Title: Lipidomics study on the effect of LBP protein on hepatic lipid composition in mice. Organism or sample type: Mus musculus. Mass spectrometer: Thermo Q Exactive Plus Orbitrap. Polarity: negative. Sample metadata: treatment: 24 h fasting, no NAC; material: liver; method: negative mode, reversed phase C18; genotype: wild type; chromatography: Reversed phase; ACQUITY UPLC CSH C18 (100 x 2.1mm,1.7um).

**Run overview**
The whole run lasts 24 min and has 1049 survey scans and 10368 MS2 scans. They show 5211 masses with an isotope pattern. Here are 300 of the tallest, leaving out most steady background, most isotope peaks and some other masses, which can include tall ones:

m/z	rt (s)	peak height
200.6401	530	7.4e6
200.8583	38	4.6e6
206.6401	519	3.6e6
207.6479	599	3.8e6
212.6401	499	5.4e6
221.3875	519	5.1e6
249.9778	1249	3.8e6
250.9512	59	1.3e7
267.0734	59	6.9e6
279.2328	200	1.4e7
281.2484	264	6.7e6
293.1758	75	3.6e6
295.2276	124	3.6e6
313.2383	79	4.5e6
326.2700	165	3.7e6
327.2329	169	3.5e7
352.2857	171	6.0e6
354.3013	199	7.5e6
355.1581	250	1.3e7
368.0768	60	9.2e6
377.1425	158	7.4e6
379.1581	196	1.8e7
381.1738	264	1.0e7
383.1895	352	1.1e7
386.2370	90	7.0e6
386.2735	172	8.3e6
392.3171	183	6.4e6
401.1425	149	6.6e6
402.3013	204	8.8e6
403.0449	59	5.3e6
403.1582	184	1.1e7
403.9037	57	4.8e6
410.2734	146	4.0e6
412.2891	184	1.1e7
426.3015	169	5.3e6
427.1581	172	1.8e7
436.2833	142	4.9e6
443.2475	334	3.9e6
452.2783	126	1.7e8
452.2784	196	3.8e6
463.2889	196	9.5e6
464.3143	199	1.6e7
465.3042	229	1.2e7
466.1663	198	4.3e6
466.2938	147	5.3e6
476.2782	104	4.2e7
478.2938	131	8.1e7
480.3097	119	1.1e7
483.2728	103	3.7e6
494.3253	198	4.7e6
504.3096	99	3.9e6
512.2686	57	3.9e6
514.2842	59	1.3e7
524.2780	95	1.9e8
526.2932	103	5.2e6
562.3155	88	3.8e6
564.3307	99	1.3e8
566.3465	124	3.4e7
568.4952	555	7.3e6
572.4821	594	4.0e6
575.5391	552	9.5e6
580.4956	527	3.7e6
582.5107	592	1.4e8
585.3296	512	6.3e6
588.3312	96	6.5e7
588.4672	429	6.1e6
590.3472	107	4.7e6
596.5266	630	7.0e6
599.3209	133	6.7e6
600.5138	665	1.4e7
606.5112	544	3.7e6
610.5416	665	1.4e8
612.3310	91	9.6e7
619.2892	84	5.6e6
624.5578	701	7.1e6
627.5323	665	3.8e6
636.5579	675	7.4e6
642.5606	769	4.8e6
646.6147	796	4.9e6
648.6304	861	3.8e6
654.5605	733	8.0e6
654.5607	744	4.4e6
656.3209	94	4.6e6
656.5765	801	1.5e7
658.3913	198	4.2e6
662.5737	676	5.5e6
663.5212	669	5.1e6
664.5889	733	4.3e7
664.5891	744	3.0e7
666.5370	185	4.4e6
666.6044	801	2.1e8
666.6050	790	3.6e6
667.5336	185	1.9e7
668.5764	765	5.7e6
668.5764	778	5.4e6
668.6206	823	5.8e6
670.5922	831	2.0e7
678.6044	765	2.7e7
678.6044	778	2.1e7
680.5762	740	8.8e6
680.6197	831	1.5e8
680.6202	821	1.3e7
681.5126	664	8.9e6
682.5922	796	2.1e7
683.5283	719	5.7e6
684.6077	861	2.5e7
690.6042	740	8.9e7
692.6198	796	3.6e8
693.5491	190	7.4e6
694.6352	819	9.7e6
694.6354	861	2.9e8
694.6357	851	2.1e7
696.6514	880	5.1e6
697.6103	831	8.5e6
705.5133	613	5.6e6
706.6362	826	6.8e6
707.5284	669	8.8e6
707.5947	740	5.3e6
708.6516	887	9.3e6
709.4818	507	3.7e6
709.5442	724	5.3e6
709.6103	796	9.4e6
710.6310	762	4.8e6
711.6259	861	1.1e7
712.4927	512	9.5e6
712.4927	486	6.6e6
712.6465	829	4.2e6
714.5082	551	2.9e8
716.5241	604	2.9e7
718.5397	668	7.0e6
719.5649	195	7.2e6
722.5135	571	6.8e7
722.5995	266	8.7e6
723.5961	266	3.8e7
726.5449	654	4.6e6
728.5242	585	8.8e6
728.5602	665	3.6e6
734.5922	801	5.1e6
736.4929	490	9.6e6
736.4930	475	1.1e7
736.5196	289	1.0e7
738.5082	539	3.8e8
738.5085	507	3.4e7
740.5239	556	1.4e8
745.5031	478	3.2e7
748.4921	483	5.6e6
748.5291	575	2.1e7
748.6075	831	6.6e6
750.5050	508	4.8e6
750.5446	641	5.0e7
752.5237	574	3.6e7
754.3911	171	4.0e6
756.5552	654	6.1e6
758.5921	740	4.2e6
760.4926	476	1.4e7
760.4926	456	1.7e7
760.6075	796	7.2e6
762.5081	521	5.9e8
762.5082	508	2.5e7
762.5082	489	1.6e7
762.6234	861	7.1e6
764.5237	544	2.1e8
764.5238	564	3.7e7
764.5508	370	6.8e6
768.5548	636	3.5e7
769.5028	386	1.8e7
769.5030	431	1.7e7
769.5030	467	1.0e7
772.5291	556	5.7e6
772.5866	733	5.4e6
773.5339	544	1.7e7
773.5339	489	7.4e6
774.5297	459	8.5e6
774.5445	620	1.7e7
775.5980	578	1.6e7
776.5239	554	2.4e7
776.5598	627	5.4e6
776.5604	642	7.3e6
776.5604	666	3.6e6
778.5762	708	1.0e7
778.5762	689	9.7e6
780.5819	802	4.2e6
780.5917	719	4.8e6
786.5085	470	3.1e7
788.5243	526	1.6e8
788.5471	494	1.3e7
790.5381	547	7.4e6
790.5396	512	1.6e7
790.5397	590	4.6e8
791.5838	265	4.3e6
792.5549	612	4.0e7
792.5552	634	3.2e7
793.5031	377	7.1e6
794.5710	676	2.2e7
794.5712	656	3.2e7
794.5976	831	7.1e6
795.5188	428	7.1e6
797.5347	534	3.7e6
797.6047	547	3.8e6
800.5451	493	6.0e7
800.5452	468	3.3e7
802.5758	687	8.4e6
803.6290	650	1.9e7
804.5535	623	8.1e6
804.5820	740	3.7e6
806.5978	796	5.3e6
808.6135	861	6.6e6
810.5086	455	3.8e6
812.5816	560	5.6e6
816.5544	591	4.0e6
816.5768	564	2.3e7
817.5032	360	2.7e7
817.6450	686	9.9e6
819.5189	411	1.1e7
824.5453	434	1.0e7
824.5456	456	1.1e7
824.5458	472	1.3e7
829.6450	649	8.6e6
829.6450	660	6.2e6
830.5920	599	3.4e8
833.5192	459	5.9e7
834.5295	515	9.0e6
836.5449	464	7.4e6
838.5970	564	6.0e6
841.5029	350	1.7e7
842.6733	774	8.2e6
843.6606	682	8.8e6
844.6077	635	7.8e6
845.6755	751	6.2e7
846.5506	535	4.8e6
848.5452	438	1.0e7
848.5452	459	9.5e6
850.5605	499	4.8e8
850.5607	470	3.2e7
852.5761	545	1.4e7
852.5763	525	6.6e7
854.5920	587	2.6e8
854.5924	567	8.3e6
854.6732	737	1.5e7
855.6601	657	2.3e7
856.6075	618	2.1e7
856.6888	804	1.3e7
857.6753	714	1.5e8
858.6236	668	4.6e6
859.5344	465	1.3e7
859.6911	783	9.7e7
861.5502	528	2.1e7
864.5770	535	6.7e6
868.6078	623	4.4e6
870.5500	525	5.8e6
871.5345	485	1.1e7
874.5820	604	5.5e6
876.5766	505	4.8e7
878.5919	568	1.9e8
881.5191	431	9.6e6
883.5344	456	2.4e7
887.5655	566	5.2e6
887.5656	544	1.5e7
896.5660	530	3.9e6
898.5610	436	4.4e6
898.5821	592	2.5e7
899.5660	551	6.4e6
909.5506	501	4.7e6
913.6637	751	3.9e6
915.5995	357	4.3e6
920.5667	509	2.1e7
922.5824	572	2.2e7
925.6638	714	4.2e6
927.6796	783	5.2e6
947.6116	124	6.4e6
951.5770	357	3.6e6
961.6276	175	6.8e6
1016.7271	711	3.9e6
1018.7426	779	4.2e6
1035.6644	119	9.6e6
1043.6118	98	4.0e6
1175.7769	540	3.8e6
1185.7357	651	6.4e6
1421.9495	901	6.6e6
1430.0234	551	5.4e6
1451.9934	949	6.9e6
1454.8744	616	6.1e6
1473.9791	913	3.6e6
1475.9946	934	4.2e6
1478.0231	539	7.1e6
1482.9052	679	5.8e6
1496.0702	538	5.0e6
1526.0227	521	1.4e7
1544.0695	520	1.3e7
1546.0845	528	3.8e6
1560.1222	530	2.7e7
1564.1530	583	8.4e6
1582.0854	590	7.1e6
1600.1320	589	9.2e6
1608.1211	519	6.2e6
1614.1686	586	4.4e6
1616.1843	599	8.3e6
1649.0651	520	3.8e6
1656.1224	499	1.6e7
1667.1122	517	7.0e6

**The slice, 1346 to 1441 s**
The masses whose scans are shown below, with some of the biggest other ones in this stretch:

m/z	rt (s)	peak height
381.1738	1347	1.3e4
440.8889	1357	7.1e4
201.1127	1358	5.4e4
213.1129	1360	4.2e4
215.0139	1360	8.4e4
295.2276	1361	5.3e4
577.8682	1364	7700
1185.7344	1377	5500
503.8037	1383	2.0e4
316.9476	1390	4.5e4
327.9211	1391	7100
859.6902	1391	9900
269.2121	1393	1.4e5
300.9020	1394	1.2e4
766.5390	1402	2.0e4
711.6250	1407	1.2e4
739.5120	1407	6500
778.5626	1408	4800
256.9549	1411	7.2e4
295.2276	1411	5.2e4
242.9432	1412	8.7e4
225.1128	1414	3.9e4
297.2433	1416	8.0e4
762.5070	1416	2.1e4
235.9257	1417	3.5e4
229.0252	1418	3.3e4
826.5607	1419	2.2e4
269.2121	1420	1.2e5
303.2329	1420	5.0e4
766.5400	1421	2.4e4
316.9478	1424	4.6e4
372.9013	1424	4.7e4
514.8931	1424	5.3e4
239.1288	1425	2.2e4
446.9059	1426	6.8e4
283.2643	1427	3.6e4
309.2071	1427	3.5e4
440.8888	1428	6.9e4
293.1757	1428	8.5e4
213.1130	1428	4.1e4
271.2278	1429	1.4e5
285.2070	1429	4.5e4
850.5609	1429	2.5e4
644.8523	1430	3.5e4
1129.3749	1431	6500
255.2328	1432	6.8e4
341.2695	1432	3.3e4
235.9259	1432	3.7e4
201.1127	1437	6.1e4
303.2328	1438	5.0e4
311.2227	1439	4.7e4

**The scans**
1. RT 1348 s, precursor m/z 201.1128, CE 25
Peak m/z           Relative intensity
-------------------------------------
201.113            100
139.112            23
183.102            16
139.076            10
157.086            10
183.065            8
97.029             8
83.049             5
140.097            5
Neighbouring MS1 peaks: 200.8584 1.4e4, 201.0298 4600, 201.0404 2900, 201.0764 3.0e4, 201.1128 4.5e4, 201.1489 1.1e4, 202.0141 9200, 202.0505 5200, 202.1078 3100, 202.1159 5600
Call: Tentative composition C10H17O4-. This scan alone may not settle the call. The spectrum may be mixed.
Peak assignments:
  201.113 = C10H17O4- (precursor)
  183.102 = C10H15O3- (loss of H2O)
  157.086 = C8H13O3- (loss of C2H4O)
  139.112 = C9H15O- (loss of CH2O3)
  139.076 = C8H11O2- (loss of C2H6O2)
  97.029 = C5H5O2-

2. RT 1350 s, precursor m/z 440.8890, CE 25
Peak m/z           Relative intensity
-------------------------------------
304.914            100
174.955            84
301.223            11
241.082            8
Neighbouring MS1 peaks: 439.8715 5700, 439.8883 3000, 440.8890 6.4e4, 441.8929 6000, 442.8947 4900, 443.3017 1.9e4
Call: Reads as inorganic or metal-containing ion. This scan alone may not settle the call.

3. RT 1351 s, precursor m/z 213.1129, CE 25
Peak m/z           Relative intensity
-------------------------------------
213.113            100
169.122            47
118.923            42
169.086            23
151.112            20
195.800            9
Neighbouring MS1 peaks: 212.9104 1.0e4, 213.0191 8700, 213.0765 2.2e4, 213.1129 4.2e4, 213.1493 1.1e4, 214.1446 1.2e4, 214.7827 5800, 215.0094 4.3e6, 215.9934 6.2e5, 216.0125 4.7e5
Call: Tentative composition C11H17O4-. This scan alone may not settle the call. The spectrum may be mixed.
Peak assignments:
  213.113 = C11H17O4- (precursor)
  169.122 = C10H17O2- (loss of CO2)
  169.086 = C9H13O3- (loss of C2H4O)
  151.112 = C10H15O- (loss of CH2O3)

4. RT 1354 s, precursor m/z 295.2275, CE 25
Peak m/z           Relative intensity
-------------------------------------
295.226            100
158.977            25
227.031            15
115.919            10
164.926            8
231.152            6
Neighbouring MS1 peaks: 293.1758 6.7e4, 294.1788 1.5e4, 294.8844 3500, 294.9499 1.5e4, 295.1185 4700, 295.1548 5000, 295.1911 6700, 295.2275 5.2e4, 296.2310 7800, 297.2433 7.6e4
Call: Reads as inorganic or metal-containing ion. This scan alone may not settle the call.

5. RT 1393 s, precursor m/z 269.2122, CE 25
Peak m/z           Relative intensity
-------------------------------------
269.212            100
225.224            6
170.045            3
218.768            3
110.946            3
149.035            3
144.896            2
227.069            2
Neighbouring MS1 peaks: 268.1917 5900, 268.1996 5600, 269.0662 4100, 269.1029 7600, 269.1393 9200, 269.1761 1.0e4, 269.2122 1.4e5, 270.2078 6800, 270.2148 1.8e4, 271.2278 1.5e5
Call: Tentative composition C16H29O3-. This scan alone may not settle the call.

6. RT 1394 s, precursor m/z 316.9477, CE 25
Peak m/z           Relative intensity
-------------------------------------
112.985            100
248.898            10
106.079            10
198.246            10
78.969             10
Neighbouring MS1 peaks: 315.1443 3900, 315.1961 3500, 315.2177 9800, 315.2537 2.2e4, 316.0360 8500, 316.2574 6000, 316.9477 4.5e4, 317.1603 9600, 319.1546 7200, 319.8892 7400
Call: Reads as inorganic or metal-containing ion.

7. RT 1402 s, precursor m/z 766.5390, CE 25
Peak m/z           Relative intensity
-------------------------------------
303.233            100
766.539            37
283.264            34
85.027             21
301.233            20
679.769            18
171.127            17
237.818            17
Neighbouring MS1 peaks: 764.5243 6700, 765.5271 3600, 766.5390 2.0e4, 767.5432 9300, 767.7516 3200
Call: Likely formula C43H78NO8P ([M-H]-, ion C43H77NO8P-).
Peak assignments:
  766.539 = C43H77NO8P- (precursor)
  303.233 = C20H31O2-
  283.264 = C18H35O2-

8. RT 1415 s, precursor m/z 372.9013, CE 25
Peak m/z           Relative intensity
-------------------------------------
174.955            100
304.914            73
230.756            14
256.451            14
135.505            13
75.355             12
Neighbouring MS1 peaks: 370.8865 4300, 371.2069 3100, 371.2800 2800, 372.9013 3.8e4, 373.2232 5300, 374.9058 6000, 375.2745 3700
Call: Reads as inorganic or metal-containing ion. This scan alone may not settle the call.

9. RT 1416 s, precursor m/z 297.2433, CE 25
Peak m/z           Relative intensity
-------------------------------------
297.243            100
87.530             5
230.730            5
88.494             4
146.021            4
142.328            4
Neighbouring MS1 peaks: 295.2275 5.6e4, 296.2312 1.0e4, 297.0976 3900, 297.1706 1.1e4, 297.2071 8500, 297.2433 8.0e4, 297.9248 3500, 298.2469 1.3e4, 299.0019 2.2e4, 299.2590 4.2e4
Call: Tentative composition C18H33O3-. This scan alone may not settle the call.

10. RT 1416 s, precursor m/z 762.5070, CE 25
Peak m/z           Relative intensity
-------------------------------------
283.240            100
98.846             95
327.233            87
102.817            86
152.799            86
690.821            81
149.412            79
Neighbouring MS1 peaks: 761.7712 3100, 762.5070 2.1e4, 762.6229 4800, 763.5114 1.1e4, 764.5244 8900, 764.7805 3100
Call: Tentative composition C43H73NO8P-. This scan alone may not settle the call. Much of the strong signal is not assigned to this ion.

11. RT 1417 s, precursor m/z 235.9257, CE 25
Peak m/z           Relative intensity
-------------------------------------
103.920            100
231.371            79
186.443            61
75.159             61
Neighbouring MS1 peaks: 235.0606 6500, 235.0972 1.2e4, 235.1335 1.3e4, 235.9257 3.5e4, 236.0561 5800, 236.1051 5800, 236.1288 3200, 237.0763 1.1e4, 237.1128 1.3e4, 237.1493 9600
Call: Reads as inorganic or metal-containing ion. This scan alone may not settle the call.

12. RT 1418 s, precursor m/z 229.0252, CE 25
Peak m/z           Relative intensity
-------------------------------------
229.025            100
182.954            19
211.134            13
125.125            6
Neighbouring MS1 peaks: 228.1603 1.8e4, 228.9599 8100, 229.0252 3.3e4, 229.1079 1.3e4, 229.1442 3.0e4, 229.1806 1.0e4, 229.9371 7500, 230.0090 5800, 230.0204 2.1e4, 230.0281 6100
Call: Reads as inorganic or metal-containing ion. This scan alone may not settle the call. The spectrum may be mixed.

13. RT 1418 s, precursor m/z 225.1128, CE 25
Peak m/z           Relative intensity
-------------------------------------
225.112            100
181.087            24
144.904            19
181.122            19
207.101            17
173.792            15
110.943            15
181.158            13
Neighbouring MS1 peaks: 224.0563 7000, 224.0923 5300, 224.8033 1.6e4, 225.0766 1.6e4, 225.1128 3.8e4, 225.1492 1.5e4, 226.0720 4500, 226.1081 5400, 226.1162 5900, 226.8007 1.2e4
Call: Tentative composition C12H17O4-. This scan alone may not settle the call. The spectrum may be mixed.

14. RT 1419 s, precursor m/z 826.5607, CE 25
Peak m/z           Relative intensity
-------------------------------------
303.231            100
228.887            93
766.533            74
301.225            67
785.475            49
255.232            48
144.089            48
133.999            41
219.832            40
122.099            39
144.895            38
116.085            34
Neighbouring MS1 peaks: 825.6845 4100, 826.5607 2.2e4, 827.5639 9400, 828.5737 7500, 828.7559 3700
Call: Tentative composition C45H81NO10P-.

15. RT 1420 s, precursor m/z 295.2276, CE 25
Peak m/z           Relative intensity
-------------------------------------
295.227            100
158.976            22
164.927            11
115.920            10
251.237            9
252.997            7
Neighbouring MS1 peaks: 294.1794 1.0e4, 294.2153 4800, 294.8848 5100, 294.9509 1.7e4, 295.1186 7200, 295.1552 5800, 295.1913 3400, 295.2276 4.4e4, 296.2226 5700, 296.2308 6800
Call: Tentative composition C18H31O3-. Another ion of the same compound would help confirm this.

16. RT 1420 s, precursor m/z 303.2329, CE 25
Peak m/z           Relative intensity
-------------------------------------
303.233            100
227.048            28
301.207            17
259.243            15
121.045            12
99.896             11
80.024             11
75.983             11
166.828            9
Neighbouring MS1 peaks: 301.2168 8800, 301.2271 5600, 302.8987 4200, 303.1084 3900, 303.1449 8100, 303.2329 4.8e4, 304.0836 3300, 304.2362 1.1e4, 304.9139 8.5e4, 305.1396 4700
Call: Tentative composition C20H31O2-. This scan alone may not settle the call.

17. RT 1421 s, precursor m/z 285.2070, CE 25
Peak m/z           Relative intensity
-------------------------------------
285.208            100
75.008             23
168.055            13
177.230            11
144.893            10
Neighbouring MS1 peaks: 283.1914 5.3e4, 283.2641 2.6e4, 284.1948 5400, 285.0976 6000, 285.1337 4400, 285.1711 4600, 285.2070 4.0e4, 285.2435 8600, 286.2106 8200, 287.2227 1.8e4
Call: Tentative composition C16H29O4-.

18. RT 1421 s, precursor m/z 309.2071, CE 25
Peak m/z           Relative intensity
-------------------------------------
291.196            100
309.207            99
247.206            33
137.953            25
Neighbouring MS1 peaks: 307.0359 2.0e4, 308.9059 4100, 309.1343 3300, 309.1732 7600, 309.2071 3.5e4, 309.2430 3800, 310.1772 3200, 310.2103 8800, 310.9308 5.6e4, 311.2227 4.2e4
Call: Likely formula C18H30O4 ([M-H]-, ion C18H29O4-). Likely class: Fatty Acyls.
Peak assignments:
  309.207 = C18H29O4- (precursor)
  291.196 = C18H27O3- (loss of H2O)
  247.206 = C17H27O- (loss of CH2O3)

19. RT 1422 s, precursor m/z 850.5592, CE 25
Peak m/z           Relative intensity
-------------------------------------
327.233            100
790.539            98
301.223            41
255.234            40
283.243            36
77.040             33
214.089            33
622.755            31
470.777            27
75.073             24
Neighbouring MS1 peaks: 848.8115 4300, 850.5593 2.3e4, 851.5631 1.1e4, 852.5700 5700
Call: The fragments point to phosphatidylcholine: PC 16:0_22:6, C46H80NO8P, [M+HCOO]-.
Peak assignments:
  790.539 = C45H77NO8P- (loss of C2H4O2)
  327.233 = C22H31O2-
  283.243 = C21H31-
  77.040 = C6H5-

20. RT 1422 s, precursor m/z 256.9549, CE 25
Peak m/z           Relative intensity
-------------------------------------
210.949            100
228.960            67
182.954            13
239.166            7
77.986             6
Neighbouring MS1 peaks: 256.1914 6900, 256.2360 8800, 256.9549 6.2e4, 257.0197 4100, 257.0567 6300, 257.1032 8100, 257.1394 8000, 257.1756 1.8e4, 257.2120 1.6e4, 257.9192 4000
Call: Reads as inorganic or metal-containing ion. The spectrum may be mixed.

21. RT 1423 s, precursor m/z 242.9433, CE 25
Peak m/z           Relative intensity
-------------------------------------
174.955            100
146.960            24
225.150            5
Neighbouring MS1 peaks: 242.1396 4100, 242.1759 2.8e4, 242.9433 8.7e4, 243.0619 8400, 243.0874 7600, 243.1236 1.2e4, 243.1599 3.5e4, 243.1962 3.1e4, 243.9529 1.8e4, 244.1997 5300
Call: Reads as inorganic or metal-containing ion. This scan alone may not settle the call. The spectrum may be mixed.

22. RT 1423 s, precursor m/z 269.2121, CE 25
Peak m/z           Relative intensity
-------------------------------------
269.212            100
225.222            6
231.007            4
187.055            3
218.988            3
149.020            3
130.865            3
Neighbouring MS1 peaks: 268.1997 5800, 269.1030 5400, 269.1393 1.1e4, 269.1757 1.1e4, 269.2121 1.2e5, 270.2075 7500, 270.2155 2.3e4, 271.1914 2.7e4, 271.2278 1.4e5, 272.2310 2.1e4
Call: Tentative composition C16H29O3-. This scan alone may not settle the call.

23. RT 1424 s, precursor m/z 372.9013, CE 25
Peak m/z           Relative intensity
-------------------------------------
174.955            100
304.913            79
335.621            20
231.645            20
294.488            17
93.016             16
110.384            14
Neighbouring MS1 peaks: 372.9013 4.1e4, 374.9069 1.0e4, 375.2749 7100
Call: Reads as inorganic or metal-containing ion. This scan alone may not settle the call.

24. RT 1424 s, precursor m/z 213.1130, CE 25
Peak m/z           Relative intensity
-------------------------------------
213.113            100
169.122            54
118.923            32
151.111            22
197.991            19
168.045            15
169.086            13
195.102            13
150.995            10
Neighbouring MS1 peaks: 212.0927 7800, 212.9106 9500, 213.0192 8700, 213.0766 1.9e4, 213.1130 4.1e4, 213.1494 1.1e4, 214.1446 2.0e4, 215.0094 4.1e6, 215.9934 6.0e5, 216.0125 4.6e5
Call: Losses from the precursor: CO2 to 169.122. Formula: undetermined. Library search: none. The spectrum may be mixed.

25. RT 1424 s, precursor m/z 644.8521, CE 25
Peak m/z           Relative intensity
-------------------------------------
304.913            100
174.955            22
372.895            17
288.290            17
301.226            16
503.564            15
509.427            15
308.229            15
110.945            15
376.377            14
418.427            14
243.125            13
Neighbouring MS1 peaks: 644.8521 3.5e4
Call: Reads as inorganic or metal-containing ion. This scan alone may not settle the call.

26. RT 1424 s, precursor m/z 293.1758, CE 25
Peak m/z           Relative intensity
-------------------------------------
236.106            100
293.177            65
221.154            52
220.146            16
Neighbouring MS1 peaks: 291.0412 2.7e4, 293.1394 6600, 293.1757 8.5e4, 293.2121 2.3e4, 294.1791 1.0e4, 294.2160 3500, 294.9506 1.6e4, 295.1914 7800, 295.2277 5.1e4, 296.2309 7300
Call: Likely formula C17H26O4 ([M-H]-, ion C17H25O4-).
Peak assignments:
  293.177 = C17H25O4- (precursor)
  236.106 = C13H16O4-•
  221.154 = C14H21O2- (loss of C3H4O2)
  220.146 = C14H20O2-•
Ranked candidates for C17H26O4 [M-H]-:
  0.37 CC(C)(C)C1=CC(O)(CCC(=O)O)C=C(C(C)(C)C)C1=O
  0.04 CCOC(=O)C1=CC(O)(C(C)(C)C)C(=O)C(C(C)(C)C)=C1
  0.04 (3,5-ditert-butyl-4-hydroxyphenyl) 3-hydroxypropanoate, CC(C)(C)c1cc(OC(=O)CCO)cc(C(C)(C)C)c1O
  0.55 none of these

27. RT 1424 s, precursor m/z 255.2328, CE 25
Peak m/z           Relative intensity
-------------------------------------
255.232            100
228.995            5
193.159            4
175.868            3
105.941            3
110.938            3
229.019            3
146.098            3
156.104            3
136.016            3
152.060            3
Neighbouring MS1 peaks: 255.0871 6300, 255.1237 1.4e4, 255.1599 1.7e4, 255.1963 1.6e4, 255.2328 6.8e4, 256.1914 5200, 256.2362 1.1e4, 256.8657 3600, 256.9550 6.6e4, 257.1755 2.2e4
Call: Tentative composition C16H31O2-. Possibly formed in the source.

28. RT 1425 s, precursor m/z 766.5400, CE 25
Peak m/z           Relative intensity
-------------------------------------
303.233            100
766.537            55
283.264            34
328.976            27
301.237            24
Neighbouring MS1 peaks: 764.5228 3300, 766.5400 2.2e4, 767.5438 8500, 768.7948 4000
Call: Likely formula C43H78NO8P ([M-H]-, ion C43H77NO8P-).
Peak assignments:
  766.537 = C43H77NO8P- (precursor)
  303.233 = C20H31O2-
  283.264 = C18H35O2-

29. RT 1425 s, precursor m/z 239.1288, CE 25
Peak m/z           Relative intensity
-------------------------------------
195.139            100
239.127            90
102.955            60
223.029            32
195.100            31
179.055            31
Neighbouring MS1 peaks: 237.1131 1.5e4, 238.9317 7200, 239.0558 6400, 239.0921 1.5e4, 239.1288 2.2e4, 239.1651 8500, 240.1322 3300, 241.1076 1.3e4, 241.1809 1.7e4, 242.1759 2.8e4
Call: Tentative composition C13H19O4-. This scan alone may not settle the call. The spectrum may be mixed.

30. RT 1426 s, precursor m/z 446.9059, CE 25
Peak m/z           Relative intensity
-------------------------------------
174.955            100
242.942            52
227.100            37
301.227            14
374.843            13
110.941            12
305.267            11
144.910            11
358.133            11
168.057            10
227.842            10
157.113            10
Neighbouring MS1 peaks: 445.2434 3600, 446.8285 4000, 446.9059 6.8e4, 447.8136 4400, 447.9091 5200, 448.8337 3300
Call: Reads as inorganic or metal-containing ion.

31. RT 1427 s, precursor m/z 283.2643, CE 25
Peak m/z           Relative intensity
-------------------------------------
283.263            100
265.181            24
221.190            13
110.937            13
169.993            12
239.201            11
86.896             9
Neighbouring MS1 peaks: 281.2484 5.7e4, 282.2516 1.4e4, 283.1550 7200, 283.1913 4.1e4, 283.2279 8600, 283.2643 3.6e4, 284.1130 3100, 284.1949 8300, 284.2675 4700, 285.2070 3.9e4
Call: The ion is C18H35O2-. Possibly formed in the source. The spectrum may be mixed.

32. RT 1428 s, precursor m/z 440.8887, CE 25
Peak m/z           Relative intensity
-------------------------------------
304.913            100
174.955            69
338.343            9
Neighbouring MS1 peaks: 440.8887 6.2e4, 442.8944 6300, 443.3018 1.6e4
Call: Reads as inorganic or metal-containing ion. This scan alone may not settle the call.

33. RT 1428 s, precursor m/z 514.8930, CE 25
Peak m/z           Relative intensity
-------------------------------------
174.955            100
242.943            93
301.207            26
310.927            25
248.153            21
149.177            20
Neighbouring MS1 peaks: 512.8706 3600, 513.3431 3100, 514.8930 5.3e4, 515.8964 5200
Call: Reads as inorganic or metal-containing ion.

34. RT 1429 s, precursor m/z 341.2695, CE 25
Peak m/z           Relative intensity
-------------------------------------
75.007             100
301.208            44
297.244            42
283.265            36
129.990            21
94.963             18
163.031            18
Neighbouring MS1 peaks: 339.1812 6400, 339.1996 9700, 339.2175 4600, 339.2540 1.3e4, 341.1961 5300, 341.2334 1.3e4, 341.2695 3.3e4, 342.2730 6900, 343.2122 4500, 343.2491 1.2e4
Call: Tentative composition C20H37O4-.

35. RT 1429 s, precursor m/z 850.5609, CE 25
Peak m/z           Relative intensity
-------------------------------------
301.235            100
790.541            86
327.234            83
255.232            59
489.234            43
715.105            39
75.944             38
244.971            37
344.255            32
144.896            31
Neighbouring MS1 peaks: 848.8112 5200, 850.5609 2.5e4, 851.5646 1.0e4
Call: Fragments are those of a phosphatidylcholine. Mass fits PC 16:0_22:6, C46H80NO8P, as [M+HCOO]-.
Peak assignments:
  790.541 = C45H77NO8P- (loss of C2H4O2)
  327.234 = C22H31O2-
  255.232 = C16H31O2-
  244.971 = C4H6O10P-

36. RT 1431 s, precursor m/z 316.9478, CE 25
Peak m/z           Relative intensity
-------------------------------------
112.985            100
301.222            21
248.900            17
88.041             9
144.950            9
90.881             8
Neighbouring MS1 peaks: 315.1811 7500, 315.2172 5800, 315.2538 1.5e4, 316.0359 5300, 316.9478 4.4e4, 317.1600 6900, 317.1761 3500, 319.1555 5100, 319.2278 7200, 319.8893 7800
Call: Reads as inorganic or metal-containing ion.

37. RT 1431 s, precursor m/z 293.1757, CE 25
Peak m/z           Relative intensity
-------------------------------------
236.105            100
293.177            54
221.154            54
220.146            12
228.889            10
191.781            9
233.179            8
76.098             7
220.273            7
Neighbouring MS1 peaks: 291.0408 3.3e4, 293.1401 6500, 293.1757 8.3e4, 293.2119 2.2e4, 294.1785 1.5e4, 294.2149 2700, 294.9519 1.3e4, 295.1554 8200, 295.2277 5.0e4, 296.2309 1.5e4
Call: Likely formula C17H26O4 ([M-H]-, ion C17H25O4-).
Peak assignments:
  293.177 = C17H25O4- (precursor)
  236.105 = C13H16O4-•
  221.154 = C14H21O2- (loss of C3H4O2)
  220.146 = C14H20O2-•
Ranked candidates for C17H26O4 [M-H]-:
  0.36 CC(C)(C)C1=CC(O)(CCC(=O)O)C=C(C(C)(C)C)C1=O
  0.04 CCOC(=O)C1=CC(O)(C(C)(C)C)C(=O)C(C(C)(C)C)=C1
  0.04 (3,5-ditert-butyl-4-hydroxyphenyl) 3-hydroxypropanoate, CC(C)(C)c1cc(OC(=O)CCO)cc(C(C)(C)C)c1O
  0.56 none of these

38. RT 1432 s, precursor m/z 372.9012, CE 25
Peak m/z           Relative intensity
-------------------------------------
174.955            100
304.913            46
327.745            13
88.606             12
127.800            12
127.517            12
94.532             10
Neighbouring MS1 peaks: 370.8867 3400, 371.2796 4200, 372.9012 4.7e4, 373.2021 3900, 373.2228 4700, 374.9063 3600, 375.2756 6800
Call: Reads as inorganic or metal-containing ion. This scan alone may not settle the call.

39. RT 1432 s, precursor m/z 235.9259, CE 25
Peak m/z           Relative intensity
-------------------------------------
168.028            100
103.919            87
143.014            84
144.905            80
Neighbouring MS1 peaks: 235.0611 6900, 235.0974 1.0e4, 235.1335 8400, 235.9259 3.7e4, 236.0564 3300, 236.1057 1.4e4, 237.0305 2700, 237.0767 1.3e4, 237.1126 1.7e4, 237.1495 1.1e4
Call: Reads as inorganic or metal-containing ion. This scan alone may not settle the call.

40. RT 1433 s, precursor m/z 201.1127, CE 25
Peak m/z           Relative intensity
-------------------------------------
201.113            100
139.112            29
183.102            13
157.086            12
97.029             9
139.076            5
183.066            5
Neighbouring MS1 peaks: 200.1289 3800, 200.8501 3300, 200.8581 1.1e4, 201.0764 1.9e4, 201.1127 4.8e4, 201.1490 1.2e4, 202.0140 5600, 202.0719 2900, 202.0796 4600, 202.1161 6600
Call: The ion is C10H17O4-.
Peak assignments:
  201.113 = C10H17O4- (precursor)
  183.102 = C10H15O3- (loss of H2O)
  157.086 = C8H13O3- (loss of C2H4O)
  139.112 = C9H15O- (loss of CH2O3)
  139.076 = C8H11O2- (loss of C2H6O2)
  97.029 = C5H5O2-

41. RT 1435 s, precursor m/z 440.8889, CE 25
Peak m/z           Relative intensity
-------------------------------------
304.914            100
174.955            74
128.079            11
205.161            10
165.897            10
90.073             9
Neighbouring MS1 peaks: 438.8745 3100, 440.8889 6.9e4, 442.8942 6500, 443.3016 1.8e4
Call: Reads as inorganic or metal-containing ion.

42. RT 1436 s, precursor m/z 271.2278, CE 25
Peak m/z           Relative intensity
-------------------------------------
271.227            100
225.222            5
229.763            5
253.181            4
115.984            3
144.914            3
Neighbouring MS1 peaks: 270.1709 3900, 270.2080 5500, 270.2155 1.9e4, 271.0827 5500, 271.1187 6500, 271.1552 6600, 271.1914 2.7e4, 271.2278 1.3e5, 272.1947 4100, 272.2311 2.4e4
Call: The ion is C16H31O3-.

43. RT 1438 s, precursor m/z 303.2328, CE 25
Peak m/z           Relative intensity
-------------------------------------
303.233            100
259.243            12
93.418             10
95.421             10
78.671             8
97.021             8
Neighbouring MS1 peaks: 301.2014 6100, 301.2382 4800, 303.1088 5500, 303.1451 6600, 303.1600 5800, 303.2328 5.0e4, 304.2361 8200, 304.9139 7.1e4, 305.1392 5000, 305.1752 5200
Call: Tentative composition C20H31O2-. This scan alone may not settle the call.

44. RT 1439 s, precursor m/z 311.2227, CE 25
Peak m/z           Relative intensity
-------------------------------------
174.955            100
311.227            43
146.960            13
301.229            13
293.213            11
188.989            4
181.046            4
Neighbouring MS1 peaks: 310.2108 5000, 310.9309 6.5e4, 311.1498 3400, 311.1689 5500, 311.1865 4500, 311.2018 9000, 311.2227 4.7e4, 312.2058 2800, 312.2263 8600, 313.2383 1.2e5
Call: Tentative composition C18H31O4-. Much of the strong signal is not assigned to this ion. The spectrum may be mixed.

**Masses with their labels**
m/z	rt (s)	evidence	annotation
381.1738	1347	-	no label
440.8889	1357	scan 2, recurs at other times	probably an inorganic or metal-containing ion (perhaps background, or a peak's tail)
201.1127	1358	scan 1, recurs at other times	tentatively C10H17O4- (the spectrum may be mixed) (perhaps background, or a peak's tail)
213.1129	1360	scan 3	tentatively C11H17O4- (the spectrum may be mixed)
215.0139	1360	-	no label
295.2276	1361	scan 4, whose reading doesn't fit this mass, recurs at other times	no label (perhaps background, or a peak's tail)
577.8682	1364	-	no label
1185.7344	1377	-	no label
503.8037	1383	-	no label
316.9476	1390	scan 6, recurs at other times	probably an inorganic or metal-containing ion (perhaps background, or a peak's tail)
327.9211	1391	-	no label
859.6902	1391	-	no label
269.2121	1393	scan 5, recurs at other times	tentatively C16H29O3- (perhaps background, or a peak's tail)
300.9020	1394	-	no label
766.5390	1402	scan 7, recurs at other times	probably C43H78NO8P [M-H]- (perhaps background, or a peak's tail)
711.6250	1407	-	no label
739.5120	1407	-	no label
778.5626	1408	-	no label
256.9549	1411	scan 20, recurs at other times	probably an inorganic or metal-containing ion (perhaps background, or a peak's tail)
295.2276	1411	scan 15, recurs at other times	tentatively C18H31O3- (perhaps background, or a peak's tail)
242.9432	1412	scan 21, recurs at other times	probably an inorganic or metal-containing ion (perhaps background, or a peak's tail)
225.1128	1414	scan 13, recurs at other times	tentatively C12H17O4- (the spectrum may be mixed) (perhaps background, or a peak's tail)
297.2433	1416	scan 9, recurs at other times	tentatively C18H33O3- (perhaps background, or a peak's tail)
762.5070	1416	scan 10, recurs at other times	tentatively C43H73NO8P- (the spectrum may be mixed) (perhaps background, or a peak's tail)
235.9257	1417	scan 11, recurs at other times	probably an inorganic or metal-containing ion (perhaps background, or a peak's tail)
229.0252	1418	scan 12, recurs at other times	probably an inorganic or metal-containing ion (perhaps background, or a peak's tail)
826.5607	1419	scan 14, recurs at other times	tentatively C45H81NO10P- (perhaps background, or a peak's tail)
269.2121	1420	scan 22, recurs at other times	tentatively C16H29O3- (perhaps background, or a peak's tail)
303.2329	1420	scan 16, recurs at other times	tentatively C20H31O2- (perhaps background, or a peak's tail)
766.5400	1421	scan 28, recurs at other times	probably C43H78NO8P [M-H]- (perhaps background, or a peak's tail)
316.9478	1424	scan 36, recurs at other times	probably an inorganic or metal-containing ion (perhaps background, or a peak's tail)
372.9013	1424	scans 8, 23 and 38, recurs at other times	probably an inorganic or metal-containing ion (perhaps background, or a peak's tail)
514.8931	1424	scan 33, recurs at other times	probably an inorganic or metal-containing ion (perhaps background, or a peak's tail)
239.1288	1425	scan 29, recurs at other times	tentatively C13H19O4- (the spectrum may be mixed) (perhaps background, or a peak's tail)
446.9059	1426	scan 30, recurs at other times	probably an inorganic or metal-containing ion (perhaps background, or a peak's tail)
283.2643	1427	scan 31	probably C18H35O2- (the spectrum may be mixed)
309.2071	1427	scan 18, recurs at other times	probably C18H30O4 [M-H]- (perhaps background, or a peak's tail)
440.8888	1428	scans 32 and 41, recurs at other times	probably an inorganic or metal-containing ion (perhaps background, or a peak's tail)
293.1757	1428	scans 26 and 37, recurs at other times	probably C17H26O4 [M-H]- (perhaps background, or a peak's tail)
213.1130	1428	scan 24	no label
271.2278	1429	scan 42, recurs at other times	probably C16H31O3- (perhaps background, or a peak's tail)
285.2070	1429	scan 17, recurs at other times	tentatively C16H29O4- (perhaps background, or a peak's tail)
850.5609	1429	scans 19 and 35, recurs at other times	PC 16:0_22:6, C46H80NO8P [M+HCOO]- (perhaps background, or a peak's tail)
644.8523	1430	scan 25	probably an inorganic or metal-containing ion
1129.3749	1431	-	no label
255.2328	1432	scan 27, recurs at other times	tentatively C16H31O2- (perhaps background, or a peak's tail)
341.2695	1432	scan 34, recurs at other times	tentatively C20H37O4- (perhaps background, or a peak's tail)
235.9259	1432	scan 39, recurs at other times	probably an inorganic or metal-containing ion (perhaps background, or a peak's tail)
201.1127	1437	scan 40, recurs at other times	C10H17O4- (perhaps background, or a peak's tail)
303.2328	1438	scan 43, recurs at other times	tentatively C20H31O2- (perhaps background, or a peak's tail)
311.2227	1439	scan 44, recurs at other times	tentatively C18H31O4- (the spectrum may be mixed) (perhaps background, or a peak's tail)